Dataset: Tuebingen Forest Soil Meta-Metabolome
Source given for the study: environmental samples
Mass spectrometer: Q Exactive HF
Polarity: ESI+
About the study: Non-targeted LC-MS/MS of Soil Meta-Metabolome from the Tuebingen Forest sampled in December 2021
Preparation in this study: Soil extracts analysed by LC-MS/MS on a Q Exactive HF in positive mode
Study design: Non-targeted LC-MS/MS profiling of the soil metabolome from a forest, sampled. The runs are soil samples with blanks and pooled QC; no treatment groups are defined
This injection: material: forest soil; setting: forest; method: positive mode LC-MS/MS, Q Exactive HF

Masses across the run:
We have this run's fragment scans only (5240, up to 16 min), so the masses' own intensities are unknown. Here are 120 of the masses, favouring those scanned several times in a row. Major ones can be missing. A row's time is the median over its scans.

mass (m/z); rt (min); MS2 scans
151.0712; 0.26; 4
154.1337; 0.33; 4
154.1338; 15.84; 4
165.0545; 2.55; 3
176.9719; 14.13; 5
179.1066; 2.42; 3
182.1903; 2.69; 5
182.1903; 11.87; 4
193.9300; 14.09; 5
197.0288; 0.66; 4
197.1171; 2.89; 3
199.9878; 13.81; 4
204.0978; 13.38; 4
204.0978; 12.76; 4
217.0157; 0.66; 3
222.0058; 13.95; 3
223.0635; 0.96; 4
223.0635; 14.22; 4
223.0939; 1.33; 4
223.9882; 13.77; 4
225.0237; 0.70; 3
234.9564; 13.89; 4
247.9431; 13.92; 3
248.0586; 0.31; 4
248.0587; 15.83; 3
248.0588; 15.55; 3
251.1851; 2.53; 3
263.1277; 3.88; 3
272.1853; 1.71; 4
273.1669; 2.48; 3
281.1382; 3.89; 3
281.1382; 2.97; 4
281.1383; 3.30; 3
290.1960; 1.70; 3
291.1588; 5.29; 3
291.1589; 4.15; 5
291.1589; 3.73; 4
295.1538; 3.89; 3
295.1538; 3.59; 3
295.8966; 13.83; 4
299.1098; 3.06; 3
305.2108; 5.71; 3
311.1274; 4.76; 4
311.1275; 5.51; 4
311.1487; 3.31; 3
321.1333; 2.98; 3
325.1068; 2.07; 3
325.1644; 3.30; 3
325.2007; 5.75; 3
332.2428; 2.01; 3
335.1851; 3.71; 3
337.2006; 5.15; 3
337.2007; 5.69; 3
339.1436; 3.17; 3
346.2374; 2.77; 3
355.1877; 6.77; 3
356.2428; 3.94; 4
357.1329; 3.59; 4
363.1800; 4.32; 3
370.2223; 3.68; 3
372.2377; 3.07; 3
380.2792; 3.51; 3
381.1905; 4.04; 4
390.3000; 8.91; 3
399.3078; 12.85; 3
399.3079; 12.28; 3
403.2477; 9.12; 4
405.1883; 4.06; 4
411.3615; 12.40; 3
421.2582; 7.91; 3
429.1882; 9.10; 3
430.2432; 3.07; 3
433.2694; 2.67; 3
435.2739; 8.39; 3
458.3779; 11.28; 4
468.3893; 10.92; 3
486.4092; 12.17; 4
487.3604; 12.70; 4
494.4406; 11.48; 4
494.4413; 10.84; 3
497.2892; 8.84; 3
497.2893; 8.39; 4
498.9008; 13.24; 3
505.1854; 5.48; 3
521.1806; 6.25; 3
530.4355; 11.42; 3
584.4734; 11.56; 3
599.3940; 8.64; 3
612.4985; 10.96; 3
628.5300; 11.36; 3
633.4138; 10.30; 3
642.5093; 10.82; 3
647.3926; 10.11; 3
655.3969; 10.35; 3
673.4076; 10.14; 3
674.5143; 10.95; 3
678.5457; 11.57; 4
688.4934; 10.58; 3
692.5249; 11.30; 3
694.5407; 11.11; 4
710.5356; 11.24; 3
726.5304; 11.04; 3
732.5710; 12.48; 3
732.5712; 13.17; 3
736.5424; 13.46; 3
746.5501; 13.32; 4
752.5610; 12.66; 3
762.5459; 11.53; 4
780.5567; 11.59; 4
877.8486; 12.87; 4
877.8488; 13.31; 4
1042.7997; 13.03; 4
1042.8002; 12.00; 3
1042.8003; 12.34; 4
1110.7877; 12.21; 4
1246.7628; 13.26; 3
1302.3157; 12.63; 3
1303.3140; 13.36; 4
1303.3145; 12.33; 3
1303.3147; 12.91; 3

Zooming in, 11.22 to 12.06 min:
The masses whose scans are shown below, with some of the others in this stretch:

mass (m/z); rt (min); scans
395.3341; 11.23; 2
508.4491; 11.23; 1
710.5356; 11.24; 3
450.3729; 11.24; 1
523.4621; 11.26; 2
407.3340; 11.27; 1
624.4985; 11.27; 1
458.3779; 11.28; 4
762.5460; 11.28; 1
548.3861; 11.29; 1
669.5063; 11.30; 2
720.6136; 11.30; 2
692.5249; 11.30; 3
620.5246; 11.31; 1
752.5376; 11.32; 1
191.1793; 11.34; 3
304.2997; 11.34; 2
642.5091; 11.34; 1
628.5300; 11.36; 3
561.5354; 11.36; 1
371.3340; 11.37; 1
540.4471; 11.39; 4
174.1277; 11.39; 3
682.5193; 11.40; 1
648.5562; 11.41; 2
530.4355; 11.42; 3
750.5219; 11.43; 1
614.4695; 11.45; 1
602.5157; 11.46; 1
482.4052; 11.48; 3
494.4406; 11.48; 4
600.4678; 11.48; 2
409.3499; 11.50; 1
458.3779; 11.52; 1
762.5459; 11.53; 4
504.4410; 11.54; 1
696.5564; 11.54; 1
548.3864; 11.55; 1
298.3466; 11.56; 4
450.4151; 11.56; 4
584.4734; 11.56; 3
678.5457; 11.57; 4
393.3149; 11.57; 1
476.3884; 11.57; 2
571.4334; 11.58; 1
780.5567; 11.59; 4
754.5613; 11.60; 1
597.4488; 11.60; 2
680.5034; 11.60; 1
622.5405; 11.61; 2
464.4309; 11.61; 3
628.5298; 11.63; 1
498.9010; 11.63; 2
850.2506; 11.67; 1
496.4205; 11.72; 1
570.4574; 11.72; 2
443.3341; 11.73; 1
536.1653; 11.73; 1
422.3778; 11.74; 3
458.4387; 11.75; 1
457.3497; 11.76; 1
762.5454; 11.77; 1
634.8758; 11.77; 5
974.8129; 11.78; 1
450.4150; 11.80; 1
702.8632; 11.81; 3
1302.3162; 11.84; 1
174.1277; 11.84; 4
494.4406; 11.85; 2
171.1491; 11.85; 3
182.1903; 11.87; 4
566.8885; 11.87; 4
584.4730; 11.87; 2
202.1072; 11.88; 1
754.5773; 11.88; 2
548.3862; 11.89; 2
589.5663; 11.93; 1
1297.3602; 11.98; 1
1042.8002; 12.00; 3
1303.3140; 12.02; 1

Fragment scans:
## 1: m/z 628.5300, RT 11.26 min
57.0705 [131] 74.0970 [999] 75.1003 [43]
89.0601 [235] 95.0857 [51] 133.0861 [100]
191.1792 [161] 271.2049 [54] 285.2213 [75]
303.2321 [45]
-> The ion is C40H70NO4+. Confidence 1.00.
Assigned peaks:
  m/z 57.0705 C4H9+
  m/z 95.0857 C7H11+
  m/z 191.1792 C14H23+
  m/z 271.2049 C19H27O+
  m/z 285.2213 C20H29O+
  m/z 303.2321 C20H31O2+

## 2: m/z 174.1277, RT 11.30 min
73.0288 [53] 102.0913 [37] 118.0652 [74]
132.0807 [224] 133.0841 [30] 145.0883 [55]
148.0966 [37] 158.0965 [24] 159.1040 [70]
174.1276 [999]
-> C12H16N+; most likely C12H15N as [M+H]+. No structure assigned. Confidence 0.94.
Ranked candidates for C12H15N [M+H]+:
  0.43 2,2,4-Trimethyl-1,2-dihydroquinoline, CC1=CC(C)(C)Nc2ccccc21
  0.03 CC1Cc2cccc3c2N1C(C)C3
  0.54 none of these
Assigned peaks:
  m/z 118.0652 C8H8N+ (C4H8 lost)
  m/z 132.0807 C9H10N+ (C3H6 lost)
  m/z 158.0965 C11H12N+ (CH4 lost)
  m/z 159.1040 C11H13N+•
  m/z 174.1276 precursor

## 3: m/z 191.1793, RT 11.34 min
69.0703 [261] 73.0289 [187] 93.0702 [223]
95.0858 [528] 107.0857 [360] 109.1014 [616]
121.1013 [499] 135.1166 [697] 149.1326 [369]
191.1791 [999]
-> The ion is C14H23+. Possibly formed in the source. Confidence 1.00.
Assigned peaks:
  m/z 69.0703 C5H9+
  m/z 93.0702 C7H9+ (C7H14 lost)
  m/z 95.0858 C7H11+ (C7H12 lost)
  m/z 107.0857 C8H11+ (C6H12 lost)
  m/z 109.1014 C8H13+ (C6H10 lost)
  m/z 149.1326 C11H17+ (C3H6 lost)
  m/z 191.1791 precursor

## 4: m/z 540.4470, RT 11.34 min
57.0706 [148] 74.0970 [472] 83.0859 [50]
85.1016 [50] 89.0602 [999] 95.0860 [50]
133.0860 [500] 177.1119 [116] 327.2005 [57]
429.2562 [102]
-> The ion is C28H62NO8+. Confidence 0.94. Class: Organooxygen compounds.
Assigned peaks:
  m/z 57.0706 C4H9+
  m/z 83.0859 C6H11+
  m/z 85.1016 C6H13+
  m/z 95.0860 C7H11+

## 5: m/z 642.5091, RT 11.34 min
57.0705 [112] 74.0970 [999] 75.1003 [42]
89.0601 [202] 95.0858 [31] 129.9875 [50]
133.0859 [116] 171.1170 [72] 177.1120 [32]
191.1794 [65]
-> The ion is C40H68NO5+. Confidence 0.97.
Assigned peaks:
  m/z 57.0705 C4H9+
  m/z 191.1794 C14H23+

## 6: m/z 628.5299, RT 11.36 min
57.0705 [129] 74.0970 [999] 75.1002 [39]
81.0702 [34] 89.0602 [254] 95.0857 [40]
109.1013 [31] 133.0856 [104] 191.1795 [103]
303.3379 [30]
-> The ion is C40H70NO4+. Confidence 1.00.
Assigned peaks:
  m/z 57.0705 C4H9+
  m/z 95.0857 C7H11+
  m/z 191.1795 C14H23+

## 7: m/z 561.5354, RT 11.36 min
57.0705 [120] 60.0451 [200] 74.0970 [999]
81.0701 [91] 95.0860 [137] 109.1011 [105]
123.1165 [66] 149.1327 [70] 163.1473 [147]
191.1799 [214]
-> Fragments with one fitting formula: 149.1327 C11H17+, 123.1165 C9H15+, 109.1011 C8H13+, 95.0860 C7H11+, 81.0701 C6H9+.

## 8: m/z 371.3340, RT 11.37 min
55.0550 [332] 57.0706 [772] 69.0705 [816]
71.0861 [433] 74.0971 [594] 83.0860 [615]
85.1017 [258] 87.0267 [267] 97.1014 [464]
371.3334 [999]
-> Fragments with one fitting formula: 97.1014 C7H13+, 85.1017 C6H13+, 83.0860 C6H11+, 71.0861 C5H11+.

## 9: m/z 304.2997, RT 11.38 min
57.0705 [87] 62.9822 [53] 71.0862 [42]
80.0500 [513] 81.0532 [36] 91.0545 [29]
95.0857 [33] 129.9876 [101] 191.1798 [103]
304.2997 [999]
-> Likely Cetylpyridinium, CCCCCCCCCCCCCCCC[n+]1ccccc1 or a close isomer (C21H38N, [M]+). Confidence 0.90. Class: Pyridines and derivatives.
Assigned peaks:
  m/z 57.0705 C4H9+
  m/z 71.0862 C5H11+
  m/z 80.0500 C5H6N+
  m/z 91.0545 C7H7+
  m/z 95.0857 C7H11+
  m/z 191.1798 C14H23+
  m/z 304.2997 precursor

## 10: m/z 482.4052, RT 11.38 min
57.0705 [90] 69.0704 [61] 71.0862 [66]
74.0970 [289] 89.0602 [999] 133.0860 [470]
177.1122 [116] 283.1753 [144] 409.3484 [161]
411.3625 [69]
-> The ion is C25H56NO7+. Confidence 0.95. Class: Organooxygen compounds.
Assigned peaks:
  m/z 57.0705 C4H9+
  m/z 69.0704 C5H9+
  m/z 71.0862 C5H11+
  m/z 283.1753 C12H27O7+

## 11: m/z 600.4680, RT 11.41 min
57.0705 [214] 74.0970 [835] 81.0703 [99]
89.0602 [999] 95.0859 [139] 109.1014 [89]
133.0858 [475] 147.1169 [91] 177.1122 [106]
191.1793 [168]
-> The ion is C30H66NO10+. Confidence 1.00.
Assigned peaks:
  m/z 57.0705 C4H9+
  m/z 81.0703 C6H9+
  m/z 89.0602 C4H9O2+
  m/z 95.0859 C7H11+
  m/z 109.1014 C8H13+
  m/z 177.1122 C8H17O4+
  m/z 191.1793 C14H23+

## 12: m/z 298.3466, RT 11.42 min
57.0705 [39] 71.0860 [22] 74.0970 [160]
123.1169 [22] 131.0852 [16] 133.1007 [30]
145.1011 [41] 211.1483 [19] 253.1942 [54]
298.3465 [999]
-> The ion is C20H44N+. Confidence 0.96. Class: Organonitrogen compounds.
Assigned peaks:
  m/z 57.0705 C4H9+
  m/z 71.0860 C5H11+
  m/z 74.0970 C4H12N+
  m/z 298.3465 precursor

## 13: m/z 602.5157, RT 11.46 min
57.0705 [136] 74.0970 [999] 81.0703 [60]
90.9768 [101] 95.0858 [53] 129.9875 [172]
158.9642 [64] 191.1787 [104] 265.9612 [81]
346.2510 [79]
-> The ion is C38H68NO4+. Confidence 0.99.
Assigned peaks:
  m/z 57.0705 C4H9+
  m/z 81.0703 C6H9+
  m/z 95.0858 C7H11+
  m/z 191.1787 C14H23+

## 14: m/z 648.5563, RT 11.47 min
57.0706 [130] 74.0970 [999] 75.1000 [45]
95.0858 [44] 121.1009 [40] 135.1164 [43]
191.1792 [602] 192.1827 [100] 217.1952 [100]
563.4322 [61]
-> Tentative composition C40H74NO5+. Confidence 0.79.
Assigned peaks:
  m/z 57.0706 C4H9+
  m/z 95.0858 C7H11+
  m/z 191.1792 C14H23+
  m/z 217.1952 C16H25+

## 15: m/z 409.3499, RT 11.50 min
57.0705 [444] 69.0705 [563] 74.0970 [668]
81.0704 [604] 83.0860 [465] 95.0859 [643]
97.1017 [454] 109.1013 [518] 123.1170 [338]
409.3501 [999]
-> Fragments with one fitting formula: 123.1170 C9H15+, 109.1013 C8H13+, 97.1017 C7H13+, 95.0859 C7H11+, 83.0860 C6H11+.

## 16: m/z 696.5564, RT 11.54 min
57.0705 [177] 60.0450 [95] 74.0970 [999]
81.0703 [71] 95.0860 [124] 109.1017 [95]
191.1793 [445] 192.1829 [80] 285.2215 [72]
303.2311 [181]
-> Fragments with one fitting formula: 109.1017 C8H13+, 95.0860 C7H11+, 81.0703 C6H9+.

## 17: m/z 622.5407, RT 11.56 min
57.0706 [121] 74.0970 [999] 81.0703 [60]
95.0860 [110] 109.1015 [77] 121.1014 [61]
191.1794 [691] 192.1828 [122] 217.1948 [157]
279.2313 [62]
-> Fragments with one fitting formula: 109.1015 C8H13+, 95.0860 C7H11+, 81.0703 C6H9+.

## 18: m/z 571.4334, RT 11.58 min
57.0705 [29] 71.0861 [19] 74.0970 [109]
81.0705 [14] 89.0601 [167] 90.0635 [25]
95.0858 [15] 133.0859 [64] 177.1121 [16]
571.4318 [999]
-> Fragments with one fitting formula: 95.0858 C7H11+, 89.0601 C4H9O2+. Possible markers: 89.0601 (polyethylene glycol unit).

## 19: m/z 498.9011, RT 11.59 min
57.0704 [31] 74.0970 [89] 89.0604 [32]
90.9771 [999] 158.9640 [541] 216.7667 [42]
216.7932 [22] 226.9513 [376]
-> Likely salt cluster ion. Confidence 0.96.

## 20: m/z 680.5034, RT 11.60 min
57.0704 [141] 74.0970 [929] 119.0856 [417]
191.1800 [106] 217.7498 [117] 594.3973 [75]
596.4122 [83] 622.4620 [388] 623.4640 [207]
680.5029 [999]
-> Ranked ion formulas (unconfirmed): C46H66NO3+ 0.57. Assuming C46H66NO3+: assigned ions: 622.4620 C43H60NO2+, 596.4122 C40H54NO3+, 191.1800 C14H23+, 119.0856 C9H11+, 57.0704 C4H9+.

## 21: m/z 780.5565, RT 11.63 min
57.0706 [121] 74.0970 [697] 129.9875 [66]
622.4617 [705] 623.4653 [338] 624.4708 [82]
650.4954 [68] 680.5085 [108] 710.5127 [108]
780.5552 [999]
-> Unknown.

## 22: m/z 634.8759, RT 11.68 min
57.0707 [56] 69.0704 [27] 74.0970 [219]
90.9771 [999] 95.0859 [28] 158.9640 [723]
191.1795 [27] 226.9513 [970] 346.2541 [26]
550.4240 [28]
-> Likely salt cluster ion. Confidence 0.80.

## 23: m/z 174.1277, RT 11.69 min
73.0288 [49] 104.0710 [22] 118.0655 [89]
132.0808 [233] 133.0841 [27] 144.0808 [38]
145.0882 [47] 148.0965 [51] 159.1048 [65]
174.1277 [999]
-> Likely 2,2,4-Trimethyl-1,2-dihydroquinoline, CC1=CC(C)(C)Nc2ccccc21 (C12H15N, [M+H]+). Confidence 0.73. Class: Quinolines and derivatives.
Ranked candidates for C12H15N [M+H]+:
  0.73 2,2,4-Trimethyl-1,2-dihydroquinoline, CC1=CC(C)(C)Nc2ccccc21
  0.27 none of these
Assigned peaks:
  m/z 118.0655 C8H8N+ (C4H8 lost)
  m/z 132.0808 C9H10N+ (C3H6 lost)
  m/z 144.0808 C10H10N+ (C2H6 lost)
  m/z 159.1048 C11H13N+•
  m/z 174.1277 precursor

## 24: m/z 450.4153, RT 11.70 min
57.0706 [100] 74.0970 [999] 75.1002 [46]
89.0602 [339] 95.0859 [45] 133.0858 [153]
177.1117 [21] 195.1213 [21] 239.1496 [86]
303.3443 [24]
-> Tentative composition C25H56NO5+. Confidence 0.66.
Assigned peaks:
  m/z 57.0706 C4H9+
  m/z 95.0859 C7H11+

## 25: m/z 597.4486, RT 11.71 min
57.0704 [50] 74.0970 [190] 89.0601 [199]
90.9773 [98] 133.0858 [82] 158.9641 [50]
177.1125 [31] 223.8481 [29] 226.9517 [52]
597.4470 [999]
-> Fragments with one fitting formula: 89.0601 C4H9O2+. Possible markers: 89.0601 (polyethylene glycol unit).

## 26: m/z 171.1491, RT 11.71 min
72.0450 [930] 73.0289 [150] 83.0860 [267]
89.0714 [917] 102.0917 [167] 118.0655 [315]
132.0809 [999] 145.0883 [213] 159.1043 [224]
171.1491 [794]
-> C9H19N2O+; most likely C9H18N2O as [M+H]+. No structure assigned. Confidence 0.81.
Ranked candidates for C9H18N2O [M+H]+:
  0.16 3-Cyclohexyl-1,1-dimethylurea, CN(C)C(=O)NC1CCCCC1
  0.84 none of these
Assigned peaks:
  m/z 72.0450 C3H6NO+ (C6H13N lost)
  m/z 83.0860 C6H11+ (C3H8N2O lost)
  m/z 89.0714 C3H9N2O+ (C6H10 lost)
  m/z 102.0917 C5H12NO+ (C4H7N lost)
  m/z 171.1491 precursor

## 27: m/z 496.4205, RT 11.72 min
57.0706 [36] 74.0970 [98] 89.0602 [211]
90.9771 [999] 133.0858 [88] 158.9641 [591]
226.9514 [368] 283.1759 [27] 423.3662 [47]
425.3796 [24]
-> Tentative composition C26H58NO7+. Much of the strong signal is not assigned to this ion.

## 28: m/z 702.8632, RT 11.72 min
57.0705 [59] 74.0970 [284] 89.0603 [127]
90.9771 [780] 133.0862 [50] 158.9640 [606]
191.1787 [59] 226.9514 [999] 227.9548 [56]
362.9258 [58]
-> Fragments with one fitting formula: 89.0603 C4H9O2+.

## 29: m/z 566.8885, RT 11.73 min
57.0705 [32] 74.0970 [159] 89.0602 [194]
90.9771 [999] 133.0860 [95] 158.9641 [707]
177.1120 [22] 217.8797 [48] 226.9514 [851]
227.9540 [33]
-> Likely salt cluster ion. Confidence 0.80.

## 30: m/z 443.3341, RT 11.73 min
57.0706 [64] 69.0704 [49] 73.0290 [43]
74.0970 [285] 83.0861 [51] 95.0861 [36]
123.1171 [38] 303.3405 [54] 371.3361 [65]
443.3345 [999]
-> The ion is C23H48NaO6+. Another ion of the same compound would help confirm this.

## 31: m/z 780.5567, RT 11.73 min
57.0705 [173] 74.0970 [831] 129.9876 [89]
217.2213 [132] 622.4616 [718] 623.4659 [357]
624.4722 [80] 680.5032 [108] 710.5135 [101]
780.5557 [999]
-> No confident match or formula.

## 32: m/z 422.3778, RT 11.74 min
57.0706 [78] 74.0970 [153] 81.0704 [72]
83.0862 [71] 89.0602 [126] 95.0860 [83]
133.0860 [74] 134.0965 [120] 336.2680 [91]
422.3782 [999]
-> The ion is C30H48N+. Confidence 0.97. Class: Benzene and substituted derivatives. A better scan would help confirm this.
Assigned peaks:
  m/z 57.0706 C4H9+
  m/z 74.0970 C4H12N+
  m/z 81.0704 C6H9+
  m/z 83.0862 C6H11+
  m/z 95.0860 C7H11+
  m/z 134.0965 C9H12N+
  m/z 336.2680 C24H34N+ (C6H14 lost)
  m/z 422.3782 precursor

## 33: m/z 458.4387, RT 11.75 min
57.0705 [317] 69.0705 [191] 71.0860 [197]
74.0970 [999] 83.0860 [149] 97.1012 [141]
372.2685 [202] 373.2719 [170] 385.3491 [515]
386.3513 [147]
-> Fragments with one fitting formula: 97.1012 C7H13+, 83.0860 C6H11+, 71.0860 C5H11+.

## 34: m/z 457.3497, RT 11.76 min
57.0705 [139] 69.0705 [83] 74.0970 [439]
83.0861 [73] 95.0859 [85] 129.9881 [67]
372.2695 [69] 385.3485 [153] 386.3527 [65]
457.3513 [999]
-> Tentative composition C24H50NaO6+. Another ion of the same compound would help confirm this.

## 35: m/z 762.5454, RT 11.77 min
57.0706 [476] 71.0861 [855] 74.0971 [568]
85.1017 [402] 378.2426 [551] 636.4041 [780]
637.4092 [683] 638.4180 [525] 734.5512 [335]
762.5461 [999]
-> Losses from the precursor: CO to 734.5512. Fragments with one fitting formula: 85.1017 C6H13+.

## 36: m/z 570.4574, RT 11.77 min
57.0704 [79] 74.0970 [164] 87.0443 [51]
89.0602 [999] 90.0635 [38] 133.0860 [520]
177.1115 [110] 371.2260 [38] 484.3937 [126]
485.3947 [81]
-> Tentative composition C29H64NO9+. Confidence 0.83. Class: Organooxygen compounds.
Ranked candidates for C29H60O9 [M+NH4]+:
  0.19 CCCCCCCCCCCCCOCCOCCOCCOCCOCCOCCOCCOCCO
  0.81 none of these
Assigned peaks:
  m/z 57.0704 C4H9+
  m/z 87.0443 C4H7O2+
  m/z 89.0602 C4H9O2+
  m/z 177.1115 C8H17O4+

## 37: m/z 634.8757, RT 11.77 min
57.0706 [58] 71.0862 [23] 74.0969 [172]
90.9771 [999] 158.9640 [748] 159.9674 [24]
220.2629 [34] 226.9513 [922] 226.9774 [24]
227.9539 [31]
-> Likely salt cluster ion. Confidence 0.80.

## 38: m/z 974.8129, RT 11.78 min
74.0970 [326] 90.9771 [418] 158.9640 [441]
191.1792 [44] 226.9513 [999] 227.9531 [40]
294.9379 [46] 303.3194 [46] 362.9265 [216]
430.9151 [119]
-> Likely salt cluster ion. A better scan would help confirm this. Confidence 0.86.

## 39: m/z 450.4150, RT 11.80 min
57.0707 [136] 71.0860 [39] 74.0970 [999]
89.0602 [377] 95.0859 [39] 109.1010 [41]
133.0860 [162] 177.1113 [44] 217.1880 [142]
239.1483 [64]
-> Tentative composition C25H56NO5+. Confidence 0.66.
Assigned peaks:
  m/z 57.0707 C4H9+
  m/z 109.1010 C8H13+

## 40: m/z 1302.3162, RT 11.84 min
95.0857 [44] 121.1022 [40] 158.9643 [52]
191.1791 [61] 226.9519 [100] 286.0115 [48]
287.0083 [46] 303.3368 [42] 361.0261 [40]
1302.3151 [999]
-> Fragments with one fitting formula: 95.0857 C7H11+.

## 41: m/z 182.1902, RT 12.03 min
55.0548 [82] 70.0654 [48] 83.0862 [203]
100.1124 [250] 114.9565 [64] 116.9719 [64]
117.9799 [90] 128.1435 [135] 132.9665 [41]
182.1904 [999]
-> The ion is C12H24N+. Confidence 1.00. Class: Organonitrogen compounds.
Assigned peaks:
  m/z 55.0548 C4H7+
  m/z 70.0654 C4H8N+
  m/z 83.0862 C6H11+ (C6H13N lost)
  m/z 100.1124 C6H14N+ (C6H10 lost)
  m/z 128.1435 C8H18N+ (C4H6 lost)
  m/z 182.1904 precursor

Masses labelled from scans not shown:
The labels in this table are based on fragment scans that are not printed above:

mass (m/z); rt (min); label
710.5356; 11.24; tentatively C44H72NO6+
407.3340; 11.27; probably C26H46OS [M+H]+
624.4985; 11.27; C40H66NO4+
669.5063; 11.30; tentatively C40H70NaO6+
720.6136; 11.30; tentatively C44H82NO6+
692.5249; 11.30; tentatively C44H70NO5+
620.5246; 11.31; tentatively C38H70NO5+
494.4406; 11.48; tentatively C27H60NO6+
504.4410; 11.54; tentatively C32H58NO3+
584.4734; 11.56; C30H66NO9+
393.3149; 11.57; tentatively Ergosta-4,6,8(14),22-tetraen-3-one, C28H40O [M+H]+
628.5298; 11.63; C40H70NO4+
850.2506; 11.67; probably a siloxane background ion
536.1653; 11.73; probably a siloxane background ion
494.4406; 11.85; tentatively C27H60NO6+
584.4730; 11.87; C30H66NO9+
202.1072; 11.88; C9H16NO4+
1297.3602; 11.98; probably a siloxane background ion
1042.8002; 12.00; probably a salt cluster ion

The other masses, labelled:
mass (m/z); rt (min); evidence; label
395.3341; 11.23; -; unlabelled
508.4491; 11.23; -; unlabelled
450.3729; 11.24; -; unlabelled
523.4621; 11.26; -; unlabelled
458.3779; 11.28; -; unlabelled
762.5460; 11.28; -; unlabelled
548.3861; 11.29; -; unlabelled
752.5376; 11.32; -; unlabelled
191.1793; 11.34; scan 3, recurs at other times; C14H23+ (perhaps background, or a peak's tail)
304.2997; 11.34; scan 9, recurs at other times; likely Cetylpyridinium or an isomer, C21H38N [M]+, usually a lab contaminant (perhaps background, or a peak's tail)
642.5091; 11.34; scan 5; C40H68NO5+
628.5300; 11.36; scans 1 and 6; C40H70NO4+
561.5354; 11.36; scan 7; unlabelled
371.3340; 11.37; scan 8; unlabelled
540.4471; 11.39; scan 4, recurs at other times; C28H62NO8+ (perhaps background, or a peak's tail)
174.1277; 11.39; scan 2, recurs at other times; probably C12H15N [M+H]+ (perhaps background, or a peak's tail)
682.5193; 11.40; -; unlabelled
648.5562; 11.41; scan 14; tentatively C40H74NO5+
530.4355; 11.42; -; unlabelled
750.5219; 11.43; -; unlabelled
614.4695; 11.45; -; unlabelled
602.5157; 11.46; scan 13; C38H68NO4+
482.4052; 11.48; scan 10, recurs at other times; C25H56NO7+ (perhaps background, or a peak's tail)
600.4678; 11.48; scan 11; C30H66NO10+
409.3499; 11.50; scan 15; unlabelled
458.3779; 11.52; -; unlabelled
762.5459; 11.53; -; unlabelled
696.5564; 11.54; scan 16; unlabelled
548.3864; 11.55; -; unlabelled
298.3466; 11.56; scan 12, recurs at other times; C20H44N+ (perhaps background, or a peak's tail)
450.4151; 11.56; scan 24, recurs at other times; tentatively C25H56NO5+ (perhaps background, or a peak's tail)
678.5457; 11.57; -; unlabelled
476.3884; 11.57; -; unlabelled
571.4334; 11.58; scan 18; unlabelled
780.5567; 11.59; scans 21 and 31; unlabelled
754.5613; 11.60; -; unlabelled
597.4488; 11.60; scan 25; unlabelled
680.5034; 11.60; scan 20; unlabelled
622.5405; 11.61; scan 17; unlabelled
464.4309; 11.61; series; probably an ethoxylated polymer, in a series 44.026 Da apart in neutral mass
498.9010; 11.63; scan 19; probably a salt cluster ion
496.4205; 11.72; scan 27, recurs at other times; tentatively C26H58NO7+ (the spectrum may be mixed) (perhaps background, or a peak's tail)
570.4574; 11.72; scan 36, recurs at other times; tentatively C29H64NO9+ (perhaps background, or a peak's tail)
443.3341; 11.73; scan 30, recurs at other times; probably C23H48NaO6+ (perhaps background, or a peak's tail)
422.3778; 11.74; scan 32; probably C30H48N+
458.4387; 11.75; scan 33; unlabelled
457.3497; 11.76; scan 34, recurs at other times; tentatively C24H50NaO6+ (perhaps background, or a peak's tail)
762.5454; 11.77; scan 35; unlabelled
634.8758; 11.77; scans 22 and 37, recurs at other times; probably a salt cluster ion (perhaps background, or a peak's tail)
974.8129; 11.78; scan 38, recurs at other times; probably a salt cluster ion (perhaps background, or a peak's tail)
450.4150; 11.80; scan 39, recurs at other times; tentatively C25H56NO5+ (perhaps background, or a peak's tail)
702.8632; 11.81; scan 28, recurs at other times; unlabelled (perhaps background, or a peak's tail)
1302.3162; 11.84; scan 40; unlabelled
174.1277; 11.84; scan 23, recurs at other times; likely 2,2,4-Trimethyl-1,2-dihydroquinoline, C12H15N [M+H]+, usually a lab contaminant (perhaps background, or a peak's tail)
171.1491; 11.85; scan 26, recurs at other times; probably C9H18N2O [M+H]+ (perhaps background, or a peak's tail)
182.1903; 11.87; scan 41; C12H24N+
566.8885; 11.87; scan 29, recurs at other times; probably a salt cluster ion (perhaps background, or a peak's tail)
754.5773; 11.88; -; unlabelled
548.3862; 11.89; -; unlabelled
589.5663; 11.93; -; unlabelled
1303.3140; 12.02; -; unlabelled